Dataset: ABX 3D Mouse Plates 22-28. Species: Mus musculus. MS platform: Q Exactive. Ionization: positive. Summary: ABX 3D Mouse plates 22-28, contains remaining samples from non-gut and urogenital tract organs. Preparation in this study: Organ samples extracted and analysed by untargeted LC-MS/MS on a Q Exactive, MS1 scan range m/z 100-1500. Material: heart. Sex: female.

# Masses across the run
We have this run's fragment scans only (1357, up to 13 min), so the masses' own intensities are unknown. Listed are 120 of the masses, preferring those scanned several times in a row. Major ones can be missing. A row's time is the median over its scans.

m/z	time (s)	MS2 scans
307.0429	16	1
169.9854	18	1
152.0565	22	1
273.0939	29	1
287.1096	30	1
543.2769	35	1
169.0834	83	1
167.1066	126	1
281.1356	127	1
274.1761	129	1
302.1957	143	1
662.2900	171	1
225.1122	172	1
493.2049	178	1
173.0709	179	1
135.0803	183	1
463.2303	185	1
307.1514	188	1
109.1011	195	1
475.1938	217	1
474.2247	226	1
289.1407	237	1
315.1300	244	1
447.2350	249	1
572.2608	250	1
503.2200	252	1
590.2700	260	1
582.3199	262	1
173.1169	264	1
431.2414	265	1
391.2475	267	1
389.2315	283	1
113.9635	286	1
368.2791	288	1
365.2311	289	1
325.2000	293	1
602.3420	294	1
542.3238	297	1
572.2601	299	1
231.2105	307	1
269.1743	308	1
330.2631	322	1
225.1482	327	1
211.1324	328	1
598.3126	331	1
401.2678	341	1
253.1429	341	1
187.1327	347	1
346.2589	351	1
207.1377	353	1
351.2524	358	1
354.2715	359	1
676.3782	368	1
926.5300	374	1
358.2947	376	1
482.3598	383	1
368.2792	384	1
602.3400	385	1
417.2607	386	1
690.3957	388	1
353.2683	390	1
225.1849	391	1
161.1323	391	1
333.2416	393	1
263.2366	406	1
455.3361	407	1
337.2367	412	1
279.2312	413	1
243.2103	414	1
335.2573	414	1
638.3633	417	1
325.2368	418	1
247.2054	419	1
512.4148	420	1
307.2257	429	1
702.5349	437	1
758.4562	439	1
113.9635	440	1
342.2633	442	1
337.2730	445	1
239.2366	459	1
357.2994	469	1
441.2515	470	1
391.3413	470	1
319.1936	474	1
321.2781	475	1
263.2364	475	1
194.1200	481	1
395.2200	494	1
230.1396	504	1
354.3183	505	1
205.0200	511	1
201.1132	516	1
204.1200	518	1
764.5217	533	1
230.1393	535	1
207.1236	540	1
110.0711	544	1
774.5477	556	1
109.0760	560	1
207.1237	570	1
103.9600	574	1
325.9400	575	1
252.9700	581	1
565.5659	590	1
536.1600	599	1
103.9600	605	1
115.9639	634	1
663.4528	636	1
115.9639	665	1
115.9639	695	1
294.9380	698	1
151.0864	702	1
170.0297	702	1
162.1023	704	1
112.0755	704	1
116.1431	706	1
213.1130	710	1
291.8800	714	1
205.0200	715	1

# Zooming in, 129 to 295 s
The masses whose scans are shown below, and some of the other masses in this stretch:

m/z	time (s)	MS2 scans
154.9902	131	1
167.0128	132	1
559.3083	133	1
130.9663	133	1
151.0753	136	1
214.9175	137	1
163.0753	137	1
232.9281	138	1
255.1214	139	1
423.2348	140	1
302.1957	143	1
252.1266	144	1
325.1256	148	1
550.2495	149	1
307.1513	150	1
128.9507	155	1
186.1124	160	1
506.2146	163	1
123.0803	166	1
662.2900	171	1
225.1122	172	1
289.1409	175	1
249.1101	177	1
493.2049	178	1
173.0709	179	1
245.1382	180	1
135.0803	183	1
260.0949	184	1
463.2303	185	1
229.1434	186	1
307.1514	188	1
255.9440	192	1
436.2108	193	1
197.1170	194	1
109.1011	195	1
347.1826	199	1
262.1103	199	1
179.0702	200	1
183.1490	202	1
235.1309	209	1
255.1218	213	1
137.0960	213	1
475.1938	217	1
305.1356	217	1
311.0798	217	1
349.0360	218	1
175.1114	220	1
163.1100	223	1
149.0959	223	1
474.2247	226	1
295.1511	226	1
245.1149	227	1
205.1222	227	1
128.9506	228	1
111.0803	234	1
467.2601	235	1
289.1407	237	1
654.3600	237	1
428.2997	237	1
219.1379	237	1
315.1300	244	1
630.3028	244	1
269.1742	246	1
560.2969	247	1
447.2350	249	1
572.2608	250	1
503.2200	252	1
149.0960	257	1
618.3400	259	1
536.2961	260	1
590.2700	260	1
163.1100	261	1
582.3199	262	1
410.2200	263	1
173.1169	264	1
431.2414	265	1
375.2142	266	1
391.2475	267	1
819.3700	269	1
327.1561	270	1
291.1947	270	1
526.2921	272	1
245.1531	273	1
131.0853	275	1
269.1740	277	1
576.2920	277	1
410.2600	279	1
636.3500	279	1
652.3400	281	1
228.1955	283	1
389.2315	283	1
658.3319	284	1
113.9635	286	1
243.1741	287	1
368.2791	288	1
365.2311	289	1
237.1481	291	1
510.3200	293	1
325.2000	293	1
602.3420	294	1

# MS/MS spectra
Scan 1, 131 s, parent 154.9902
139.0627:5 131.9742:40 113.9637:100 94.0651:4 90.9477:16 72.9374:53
Reads as inorganic or metal-containing ion. Estimated probability 0.80.

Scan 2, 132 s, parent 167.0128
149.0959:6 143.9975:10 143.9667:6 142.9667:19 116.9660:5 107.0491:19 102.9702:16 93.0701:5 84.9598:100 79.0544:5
Reads as calcium adduct ion (CaC5H7N2O2+). A better scan would help confirm this. Estimated probability 0.84.

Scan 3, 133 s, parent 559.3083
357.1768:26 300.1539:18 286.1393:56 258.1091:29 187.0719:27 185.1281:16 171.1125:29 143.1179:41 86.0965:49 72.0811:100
C24H43N6O9+; most likely C24H42N6O9 as [M+H]+. No structure assigned. Estimated probability 0.93.
Peak assignments:
  72.0811 C4H10N+
  86.0965 C5H12N+
  143.1179 C7H15N2O+
  171.1125 C8H15N2O2+
  185.1281 C9H17N2O2+
  258.1091 C10H16N3O5+
  286.1393 C12H20N3O5+
  300.1539 C11H20N6O4+•
  357.1768 C15H25N4O6+

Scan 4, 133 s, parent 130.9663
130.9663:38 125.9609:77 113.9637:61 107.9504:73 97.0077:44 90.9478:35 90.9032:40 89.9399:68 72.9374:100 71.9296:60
Reads as iron adduct ion (FeC2H5NO2+). Estimated probability 0.97.

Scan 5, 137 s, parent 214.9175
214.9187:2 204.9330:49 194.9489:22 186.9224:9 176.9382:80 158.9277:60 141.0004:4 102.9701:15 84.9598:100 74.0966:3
Reads as inorganic or metal-containing ion. Estimated probability 0.80.

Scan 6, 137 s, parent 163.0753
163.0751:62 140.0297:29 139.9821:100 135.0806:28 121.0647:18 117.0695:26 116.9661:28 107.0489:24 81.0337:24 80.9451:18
Ion formula C10H11O2+; adduct and structure open. A better scan would help confirm this.

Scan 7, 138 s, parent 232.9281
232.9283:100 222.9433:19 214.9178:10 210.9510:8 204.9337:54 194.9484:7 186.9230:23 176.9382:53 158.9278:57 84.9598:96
Reads as inorganic or metal-containing ion. Estimated probability 0.80.

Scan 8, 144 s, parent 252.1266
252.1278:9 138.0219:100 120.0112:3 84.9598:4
Ion formula probably C10H22NO4S+. Estimated probability 0.64.
Structure candidates for C10H21NO4S [M+H]+, most likely first:
  CCCCCC(=O)CCNCCS(=O)(=O)O (in silico) 0.17
  something else 0.83
Peak assignments:
  138.0219 C3H8NO3S+
  252.1278 C10H22NO4S+ precursor

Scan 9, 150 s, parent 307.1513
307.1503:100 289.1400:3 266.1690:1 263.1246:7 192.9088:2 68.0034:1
Ion formula C15H24NaO5+; adduct and structure open. Estimated probability 0.97.
Peak assignments:
  263.1246 C13H20NaO4+ loss of C2H4O
  289.1400 C15H22NaO4+ loss of H2O
  307.1503 C15H24NaO5+ precursor

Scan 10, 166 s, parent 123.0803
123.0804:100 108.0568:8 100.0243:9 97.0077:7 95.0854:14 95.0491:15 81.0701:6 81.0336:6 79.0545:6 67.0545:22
Ion formula C8H11O+; adduct and structure open. Estimated probability 1.00.
Peak assignments:
  67.0545 C5H7+ loss of C3H4O
  79.0545 C6H7+ loss of C2H4O
  81.0336 C5H5O+ loss of C3H6
  81.0701 C6H9+ loss of C2H2O
  95.0491 C6H7O+ loss of C2H4
  95.0854 C7H11+ loss of CO
  108.0568 C7H8O+•
  123.0804 C8H11O+ precursor

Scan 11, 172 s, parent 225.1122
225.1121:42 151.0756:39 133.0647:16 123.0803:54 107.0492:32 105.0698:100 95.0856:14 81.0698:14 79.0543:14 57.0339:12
Ion formula C12H17O4+; adduct and structure open. Estimated probability 1.00.
Peak assignments:
  57.0339 C3H5O+
  79.0543 C6H7+
  81.0698 C6H9+
  95.0856 C7H11+
  105.0698 C8H9+
  107.0492 C7H7O+
  123.0803 C8H11O+
  133.0647 C9H9O+ loss of C3H8O3
  151.0756 C9H11O2+ loss of C3H6O2
  225.1121 C12H17O4+ precursor

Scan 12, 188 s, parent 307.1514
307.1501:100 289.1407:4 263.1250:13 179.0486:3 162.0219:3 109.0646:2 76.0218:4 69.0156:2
Ion formula C15H24NaO5+; adduct and structure open. Estimated probability 0.93.
Structure candidates for C15H24O5 [M+Na]+, most likely first:
  Dihydroartemisinin, CC1CCC2C(C)C(O)OC3OC4(C)CCC1C32OO4 0.10
  5-hexyl-3-(3-hydroxybutanoyl)-5-methyloxolane-2,4-dione, CCCCCCC1(C)OC(=O)C(C(=O)CC(C)O)C1=O 0.04
  something else 0.86
Peak assignments:
  109.0646 C7H9O+
  263.1250 C13H20NaO4+ loss of C2H4O
  289.1407 C15H22NaO4+ loss of H2O
  307.1501 C15H24NaO5+ precursor

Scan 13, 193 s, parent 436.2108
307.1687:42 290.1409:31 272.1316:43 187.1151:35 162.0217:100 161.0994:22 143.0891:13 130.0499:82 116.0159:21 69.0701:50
C18H34N3O7S+; most likely C18H33N3O7S as [M+H]+. No structure assigned. Estimated probability 0.98. Class: Carboxylic acids and derivatives.
Peak assignments:
  69.0701 C5H9+
  116.0159 C4H6NOS+
  130.0499 C5H8NO3+
  143.0891 C8H15S+
  161.0994 C8H17OS+
  162.0217 C5H8NO3S+
  187.1151 C10H19OS+
  272.1316 C13H22NO3S+
  290.1409 C13H24NO4S+
  307.1687 C13H27N2O4S+

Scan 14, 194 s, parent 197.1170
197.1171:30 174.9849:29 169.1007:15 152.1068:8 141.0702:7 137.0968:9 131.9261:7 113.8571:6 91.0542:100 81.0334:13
Ion formula probably C11H17O3+. Estimated probability 0.87.
Structure candidates for C11H16O3 [M+H]+, most likely first:
  2-(2-phenylmethoxyethoxy)ethanol, OCCOCCOCc1ccccc1 0.10
  something else 0.90
Peak assignments:
  81.0334 C5H5O+
  91.0542 C7H7+
  137.0968 C9H13O+ loss of C2H4O2
  197.1171 C11H17O3+ precursor

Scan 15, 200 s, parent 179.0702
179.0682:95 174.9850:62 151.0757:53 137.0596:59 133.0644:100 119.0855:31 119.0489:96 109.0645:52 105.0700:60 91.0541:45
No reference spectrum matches. Formula: undetermined. Mass differences fit C2H2O to 137.0596, CH2O2 to 133.0644, C2H4O2 to 119.0489, C2H2O3 to 105.0700. By mass alone: 151.0757 C9H11O2+, 119.0855 C9H11+, 109.0645 C7H9O+, 105.0700 C8H9+, 91.0541 C7H7+. Commonly read as 91.0541 (benzyl or tropylium), though other structures fit.

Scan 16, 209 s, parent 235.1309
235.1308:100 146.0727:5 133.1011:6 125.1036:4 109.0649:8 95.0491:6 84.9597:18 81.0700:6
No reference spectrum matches. Formula: undetermined. By mass alone: 133.1011 C10H13+, 109.0649 C7H9O+, 95.0491 C6H7O+, 81.0700 C6H9+.

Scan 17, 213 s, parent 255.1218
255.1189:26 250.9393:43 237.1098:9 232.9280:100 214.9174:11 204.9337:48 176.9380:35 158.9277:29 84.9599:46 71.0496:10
Reads as inorganic or metal-containing ion. Estimated probability 0.80.

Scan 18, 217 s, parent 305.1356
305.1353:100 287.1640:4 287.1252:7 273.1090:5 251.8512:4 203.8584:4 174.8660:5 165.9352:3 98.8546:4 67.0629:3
Ion formula probably C15H22NaO5+.

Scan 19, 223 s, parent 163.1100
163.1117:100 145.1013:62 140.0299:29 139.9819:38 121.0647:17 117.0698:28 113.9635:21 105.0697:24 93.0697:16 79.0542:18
C11H15O+; most likely C11H14O as [M+H]+. No structure assigned. Estimated probability 0.79.
Peak assignments:
  79.0542 C6H7+ loss of C5H8O
  93.0697 C7H9+ loss of C4H6O
  105.0697 C8H9+ loss of C3H6O
  117.0698 C9H9+ loss of C2H6O
  121.0647 C8H9O+ loss of C3H6
  145.1013 C11H13+ loss of H2O
  163.1117 C11H15O+ precursor

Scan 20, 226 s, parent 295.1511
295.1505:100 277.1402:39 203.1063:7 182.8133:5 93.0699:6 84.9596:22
Ion formula probably C14H24NaO5+. Estimated probability 0.87.
Peak assignments:
  93.0699 C7H9+
  203.1063 C13H15O2+
  277.1402 C14H22NaO4+ loss of H2O
  295.1505 C14H24NaO5+ precursor

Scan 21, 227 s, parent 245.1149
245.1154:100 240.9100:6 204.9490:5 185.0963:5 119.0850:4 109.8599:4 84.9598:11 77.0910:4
Ion formula probably C13H18NaO3+. Another ion of the same compound would help confirm this.

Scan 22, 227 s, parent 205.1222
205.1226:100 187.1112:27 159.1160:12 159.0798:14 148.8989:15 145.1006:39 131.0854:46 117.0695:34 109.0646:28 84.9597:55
Ion formula C13H17O2+; adduct and structure open. Estimated probability 0.99.
Peak assignments:
  109.0646 C7H9O+ loss of C6H8O
  117.0695 C9H9+ loss of C4H8O2
  131.0854 C10H11+ loss of C3H6O2
  145.1006 C11H13+ loss of C2H4O2
  159.0798 C11H11O+ loss of C2H6O
  159.1160 C12H15+ loss of CH2O2
  187.1112 C13H15O+ loss of H2O
  205.1226 C13H17O2+ precursor

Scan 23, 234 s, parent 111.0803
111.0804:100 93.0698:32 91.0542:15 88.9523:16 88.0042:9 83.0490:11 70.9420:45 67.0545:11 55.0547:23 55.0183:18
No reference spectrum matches. Formula: undetermined. Mass differences fit H2O to 93.0698, C2H4 to 83.0490, C4H8 to 55.0183. By mass alone: 93.0698 C7H9+, 83.0490 C5H7O+, 67.0545 C5H7+, 55.0547 C4H7+, 55.0183 C3H3O+.

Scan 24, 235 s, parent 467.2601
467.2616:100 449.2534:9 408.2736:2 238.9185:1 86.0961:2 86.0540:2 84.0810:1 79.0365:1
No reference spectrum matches. Formula: undetermined. By mass alone: 86.0961 C5H12N+, 84.0810 C5H10N+. Commonly read as 86.0961 (leucine or isoleucine immonium), 84.0810 (lysine or pipecolate immonium), though other structures fit.

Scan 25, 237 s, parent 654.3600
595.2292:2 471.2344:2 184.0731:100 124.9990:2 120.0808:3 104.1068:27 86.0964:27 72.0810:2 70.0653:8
Ion formula probably C30H57NO12P+. Estimated probability 0.80.
Peak assignments:
  70.0653 C4H8N+
  86.0964 C5H12N+
  104.1068 C5H14NO+
  184.0731 C5H15NO4P+

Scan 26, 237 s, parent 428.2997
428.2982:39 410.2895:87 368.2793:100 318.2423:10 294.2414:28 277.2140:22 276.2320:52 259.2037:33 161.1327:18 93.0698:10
C23H42NO6+; most likely C23H41NO6 as [M+H]+. No structure assigned. Estimated probability 0.70.
Peak assignments:
  93.0698 C7H9+
  161.1327 C12H17+
  276.2320 C18H30NO+
  294.2414 C18H32NO2+
  318.2423 C20H32NO2+
  368.2793 C21H38NO4+ loss of C2H4O2
  410.2895 C23H40NO5+ loss of H2O
  428.2982 C23H42NO6+ precursor

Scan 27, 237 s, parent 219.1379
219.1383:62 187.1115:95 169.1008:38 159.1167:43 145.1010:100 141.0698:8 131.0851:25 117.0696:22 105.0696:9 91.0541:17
Ion formula C14H19O2+; adduct and structure open. Estimated probability 1.00.
Peak assignments:
  91.0541 C7H7+
  105.0696 C8H9+
  117.0696 C9H9+
  131.0851 C10H11+ loss of C4H8O2
  141.0698 C11H9+
  145.1010 C11H13+ loss of C3H6O2
  159.1167 C12H15+ loss of C2H4O2
  169.1008 C13H13+
  187.1115 C13H15O+ loss of CH4O
  219.1383 C14H19O2+ precursor

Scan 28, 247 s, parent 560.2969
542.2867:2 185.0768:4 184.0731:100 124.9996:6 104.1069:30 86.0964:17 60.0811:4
Ion C27H47NO9P+; neutral C27H46NO9P, RDBE 6; structure open.
Peak assignments:
  60.0811 C3H10N+
  86.0964 C5H12N+
  104.1069 C5H14NO+
  124.9996 C2H6O4P+
  184.0731 C5H15NO4P+

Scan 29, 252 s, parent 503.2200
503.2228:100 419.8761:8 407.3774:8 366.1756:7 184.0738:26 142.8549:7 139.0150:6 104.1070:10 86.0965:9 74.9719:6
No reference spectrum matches. Candidate ion formulas, none certain: C20H36N2NaO11+, score 0.32. By mass alone: 104.1070 C5H14NO+, 86.0965 C5H12N+. Commonly read as 104.1070 (choline), though other structures fit.

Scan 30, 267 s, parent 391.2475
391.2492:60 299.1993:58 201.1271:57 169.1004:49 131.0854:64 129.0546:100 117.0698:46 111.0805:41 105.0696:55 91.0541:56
Ion formula C23H35O5+; adduct and structure open. Estimated probability 0.99.
Peak assignments:
  91.0541 C7H7+
  105.0696 C8H9+
  111.0805 C7H11O+
  117.0698 C9H9+
  129.0546 C6H9O3+
  131.0854 C10H11+
  169.1004 C13H13+
  201.1271 C14H17O+
  299.1993 C20H27O2+ loss of C3H8O3
  391.2492 C23H35O5+ precursor

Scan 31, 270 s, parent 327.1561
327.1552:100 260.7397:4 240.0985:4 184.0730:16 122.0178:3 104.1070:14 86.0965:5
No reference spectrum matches. Formula: undetermined. By mass alone: 104.1070 C5H14NO+, 86.0965 C5H12N+. Commonly read as 104.1070 (choline), though other structures fit.

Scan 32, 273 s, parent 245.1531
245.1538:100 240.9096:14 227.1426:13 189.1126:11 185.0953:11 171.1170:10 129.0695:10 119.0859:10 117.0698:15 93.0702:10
Ion formula C16H21O2+; adduct and structure open. Estimated probability 1.00. Class: Fatty Acyls.
Peak assignments:
  93.0702 C7H9+
  117.0698 C9H9+
  119.0859 C9H11+
  129.0695 C10H9+
  171.1170 C13H15+ loss of C3H6O2
  185.0953 C13H13O+ loss of C3H8O
  227.1426 C16H19O+ loss of H2O
  245.1538 C16H21O2+ precursor

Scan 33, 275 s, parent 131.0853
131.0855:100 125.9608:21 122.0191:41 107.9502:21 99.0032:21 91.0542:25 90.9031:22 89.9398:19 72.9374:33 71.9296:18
Ion formula C10H11+; adduct and structure open. Another ion of the same compound would help confirm this. Some main peaks are unassigned, so the spectrum may be mixed.

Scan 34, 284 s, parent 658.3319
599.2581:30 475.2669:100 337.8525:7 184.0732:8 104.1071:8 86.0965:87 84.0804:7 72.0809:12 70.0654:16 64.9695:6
Ion formula probably C30H54NNaO11P+. Estimated probability 0.59.
Structure candidates for C30H54NO11P [M+Na]+, most likely first:
  CCCCCC(O)C=CC1C(O)CC(O)C1CC=CCCCC(=O)OCC(COP(=O)([O-])OCC[N+](C)(C)C)OC(C)=O 0.09
  CCCCCC(O)C=CC1C(O)CC(O)C1CC=CCCCC(=O)OC(COC(C)=O)COP(=O)([O-])OCC[N+](C)(C)C 0.04
  something else 0.87
Peak assignments:
  70.0654 C4H8N+
  72.0809 C4H10N+
  84.0804 C5H10N+
  86.0965 C5H12N+
  104.1071 C5H14NO+
  599.2581 C27H45NaO11P+ loss of C3H9N

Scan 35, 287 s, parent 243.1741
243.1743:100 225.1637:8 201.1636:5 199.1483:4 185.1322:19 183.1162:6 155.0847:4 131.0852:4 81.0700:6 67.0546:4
Ion formula C17H23O+; adduct and structure open. Estimated probability 0.99.
Peak assignments:
  67.0546 C5H7+
  81.0700 C6H9+
  131.0852 C10H11+
  155.0847 C12H11+ loss of C5H12O
  183.1162 C14H15+ loss of C3H8O
  185.1322 C14H17+ loss of C3H6O
  199.1483 C15H19+ loss of C2H4O
  201.1636 C15H21+ loss of C2H2O
  225.1637 C17H21+ loss of H2O
  243.1743 C17H23O+ precursor

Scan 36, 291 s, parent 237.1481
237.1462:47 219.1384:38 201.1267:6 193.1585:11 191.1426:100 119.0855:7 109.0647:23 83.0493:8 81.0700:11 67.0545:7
C14H21O3+; most likely C14H20O3 as [M+H]+. No structure assigned. Estimated probability 0.94.
Peak assignments:
  67.0545 C5H7+
  81.0700 C6H9+
  83.0493 C5H7O+
  109.0647 C7H9O+
  119.0855 C9H11+
  191.1426 C13H19O+ loss of CH2O2
  193.1585 C13H21O+ loss of CO2
  201.1267 C14H17O+ loss of 2 H2O
  219.1384 C14H19O2+ loss of H2O
  237.1462 C14H21O3+ precursor

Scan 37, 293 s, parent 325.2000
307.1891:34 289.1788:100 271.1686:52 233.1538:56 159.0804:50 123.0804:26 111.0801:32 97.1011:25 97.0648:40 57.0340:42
Ion formula probably C18H29O5+. Another ion of the same compound would help confirm this. Estimated probability 0.85.
Peak assignments:
  57.0340 C3H5O+
  97.0648 C6H9O+
  97.1011 C7H13+
  111.0801 C7H11O+
  123.0804 C8H11O+
  159.0804 C11H11O+
  233.1538 C15H21O2+ loss of C3H8O3
  271.1686 C18H23O2+ loss of 3 H2O
  289.1788 C18H25O3+ loss of 2 H2O
  307.1891 C18H27O4+ loss of H2O

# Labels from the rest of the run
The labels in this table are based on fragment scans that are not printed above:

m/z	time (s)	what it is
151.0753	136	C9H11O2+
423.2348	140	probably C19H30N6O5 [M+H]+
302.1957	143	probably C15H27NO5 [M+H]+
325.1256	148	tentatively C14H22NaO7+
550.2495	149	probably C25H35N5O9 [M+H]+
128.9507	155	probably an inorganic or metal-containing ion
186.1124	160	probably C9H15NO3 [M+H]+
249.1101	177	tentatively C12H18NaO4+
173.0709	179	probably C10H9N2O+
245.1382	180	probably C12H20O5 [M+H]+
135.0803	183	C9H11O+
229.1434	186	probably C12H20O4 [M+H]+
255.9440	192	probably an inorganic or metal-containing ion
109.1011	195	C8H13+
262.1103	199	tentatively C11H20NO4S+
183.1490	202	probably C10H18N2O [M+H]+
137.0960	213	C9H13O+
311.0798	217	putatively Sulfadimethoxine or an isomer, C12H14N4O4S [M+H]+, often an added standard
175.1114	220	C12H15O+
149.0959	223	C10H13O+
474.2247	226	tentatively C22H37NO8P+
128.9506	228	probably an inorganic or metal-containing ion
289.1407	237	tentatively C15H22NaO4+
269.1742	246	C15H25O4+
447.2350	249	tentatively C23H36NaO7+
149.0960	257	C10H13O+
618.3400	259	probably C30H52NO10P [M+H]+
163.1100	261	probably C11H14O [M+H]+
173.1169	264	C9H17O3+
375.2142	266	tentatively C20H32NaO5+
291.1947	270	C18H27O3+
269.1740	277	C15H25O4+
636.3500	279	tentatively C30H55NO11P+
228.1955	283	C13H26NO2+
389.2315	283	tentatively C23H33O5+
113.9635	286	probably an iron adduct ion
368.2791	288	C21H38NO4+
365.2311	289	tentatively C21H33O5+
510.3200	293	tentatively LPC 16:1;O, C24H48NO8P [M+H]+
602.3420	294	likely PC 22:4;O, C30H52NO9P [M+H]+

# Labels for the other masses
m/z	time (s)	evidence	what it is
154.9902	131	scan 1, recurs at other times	probably an inorganic or metal-containing ion (perhaps background, or a peak's tail)
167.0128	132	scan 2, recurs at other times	probably a calcium adduct ion (perhaps background, or a peak's tail)
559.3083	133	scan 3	probably C24H42N6O9 [M+H]+
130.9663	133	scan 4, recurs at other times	probably an iron adduct ion (perhaps background, or a peak's tail)
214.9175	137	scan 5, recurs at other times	probably an inorganic or metal-containing ion (perhaps background, or a peak's tail)
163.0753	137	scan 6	probably C10H11O2+
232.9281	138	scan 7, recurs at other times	probably an inorganic or metal-containing ion (perhaps background, or a peak's tail)
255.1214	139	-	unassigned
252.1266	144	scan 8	tentatively C10H22NO4S+
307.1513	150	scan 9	C15H24NaO5+
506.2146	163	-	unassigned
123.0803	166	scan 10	C8H11O+
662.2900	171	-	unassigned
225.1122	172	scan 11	C12H17O4+
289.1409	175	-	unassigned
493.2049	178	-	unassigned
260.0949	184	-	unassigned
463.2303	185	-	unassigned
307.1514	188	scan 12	C15H24NaO5+
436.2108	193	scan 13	probably C18H33N3O7S [M+H]+
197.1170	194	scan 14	tentatively C11H17O3+
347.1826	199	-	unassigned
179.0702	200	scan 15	unassigned
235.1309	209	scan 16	unassigned
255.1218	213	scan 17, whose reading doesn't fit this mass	unassigned
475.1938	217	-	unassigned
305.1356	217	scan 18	tentatively C15H22NaO5+
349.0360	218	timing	probably [M+K]+ of the molecule that gives 311.0798 (putatively Sulfadimethoxine or an isomer), often an added standard
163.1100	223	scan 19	probably C11H14O [M+H]+
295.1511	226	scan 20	tentatively C14H24NaO5+
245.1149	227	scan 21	tentatively C13H18NaO3+
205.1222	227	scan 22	C13H17O2+
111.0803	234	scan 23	unassigned
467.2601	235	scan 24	unassigned
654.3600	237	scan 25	tentatively C30H57NO12P+
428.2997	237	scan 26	probably C23H41NO6 [M+H]+
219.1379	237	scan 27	C14H19O2+
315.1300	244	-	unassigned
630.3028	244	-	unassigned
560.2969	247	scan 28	C27H47NO9P+
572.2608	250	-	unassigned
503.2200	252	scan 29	unassigned
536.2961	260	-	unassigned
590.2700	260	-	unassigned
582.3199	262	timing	probably [M+H-2H2O]+ of the molecule that gives 618.3400 (C30H52NO10P)
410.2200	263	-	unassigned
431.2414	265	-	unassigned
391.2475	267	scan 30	C23H35O5+
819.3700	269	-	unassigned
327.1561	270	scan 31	unassigned
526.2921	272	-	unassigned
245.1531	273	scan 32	C16H21O2+
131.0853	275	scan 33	probably C10H11+ (the spectrum may be mixed)
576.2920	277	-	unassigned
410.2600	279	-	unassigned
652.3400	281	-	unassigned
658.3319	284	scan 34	tentatively C30H54NNaO11P+
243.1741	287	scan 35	C17H23O+
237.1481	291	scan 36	probably C14H20O3 [M+H]+
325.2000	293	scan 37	tentatively C18H29O5+

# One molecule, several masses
- At 217 s, 2 masses probably come from one molecule, putatively Sulfadimethoxine or an isomer (C12H14N4O4S), often an added standard: 311.0798 [M+H]+ and 349.0360 [M+K]+.
- At 259 s, 2 masses probably come from one molecule, C30H52NO10P: 618.3400 [M+H]+ and 582.3199 [M+H-2H2O]+.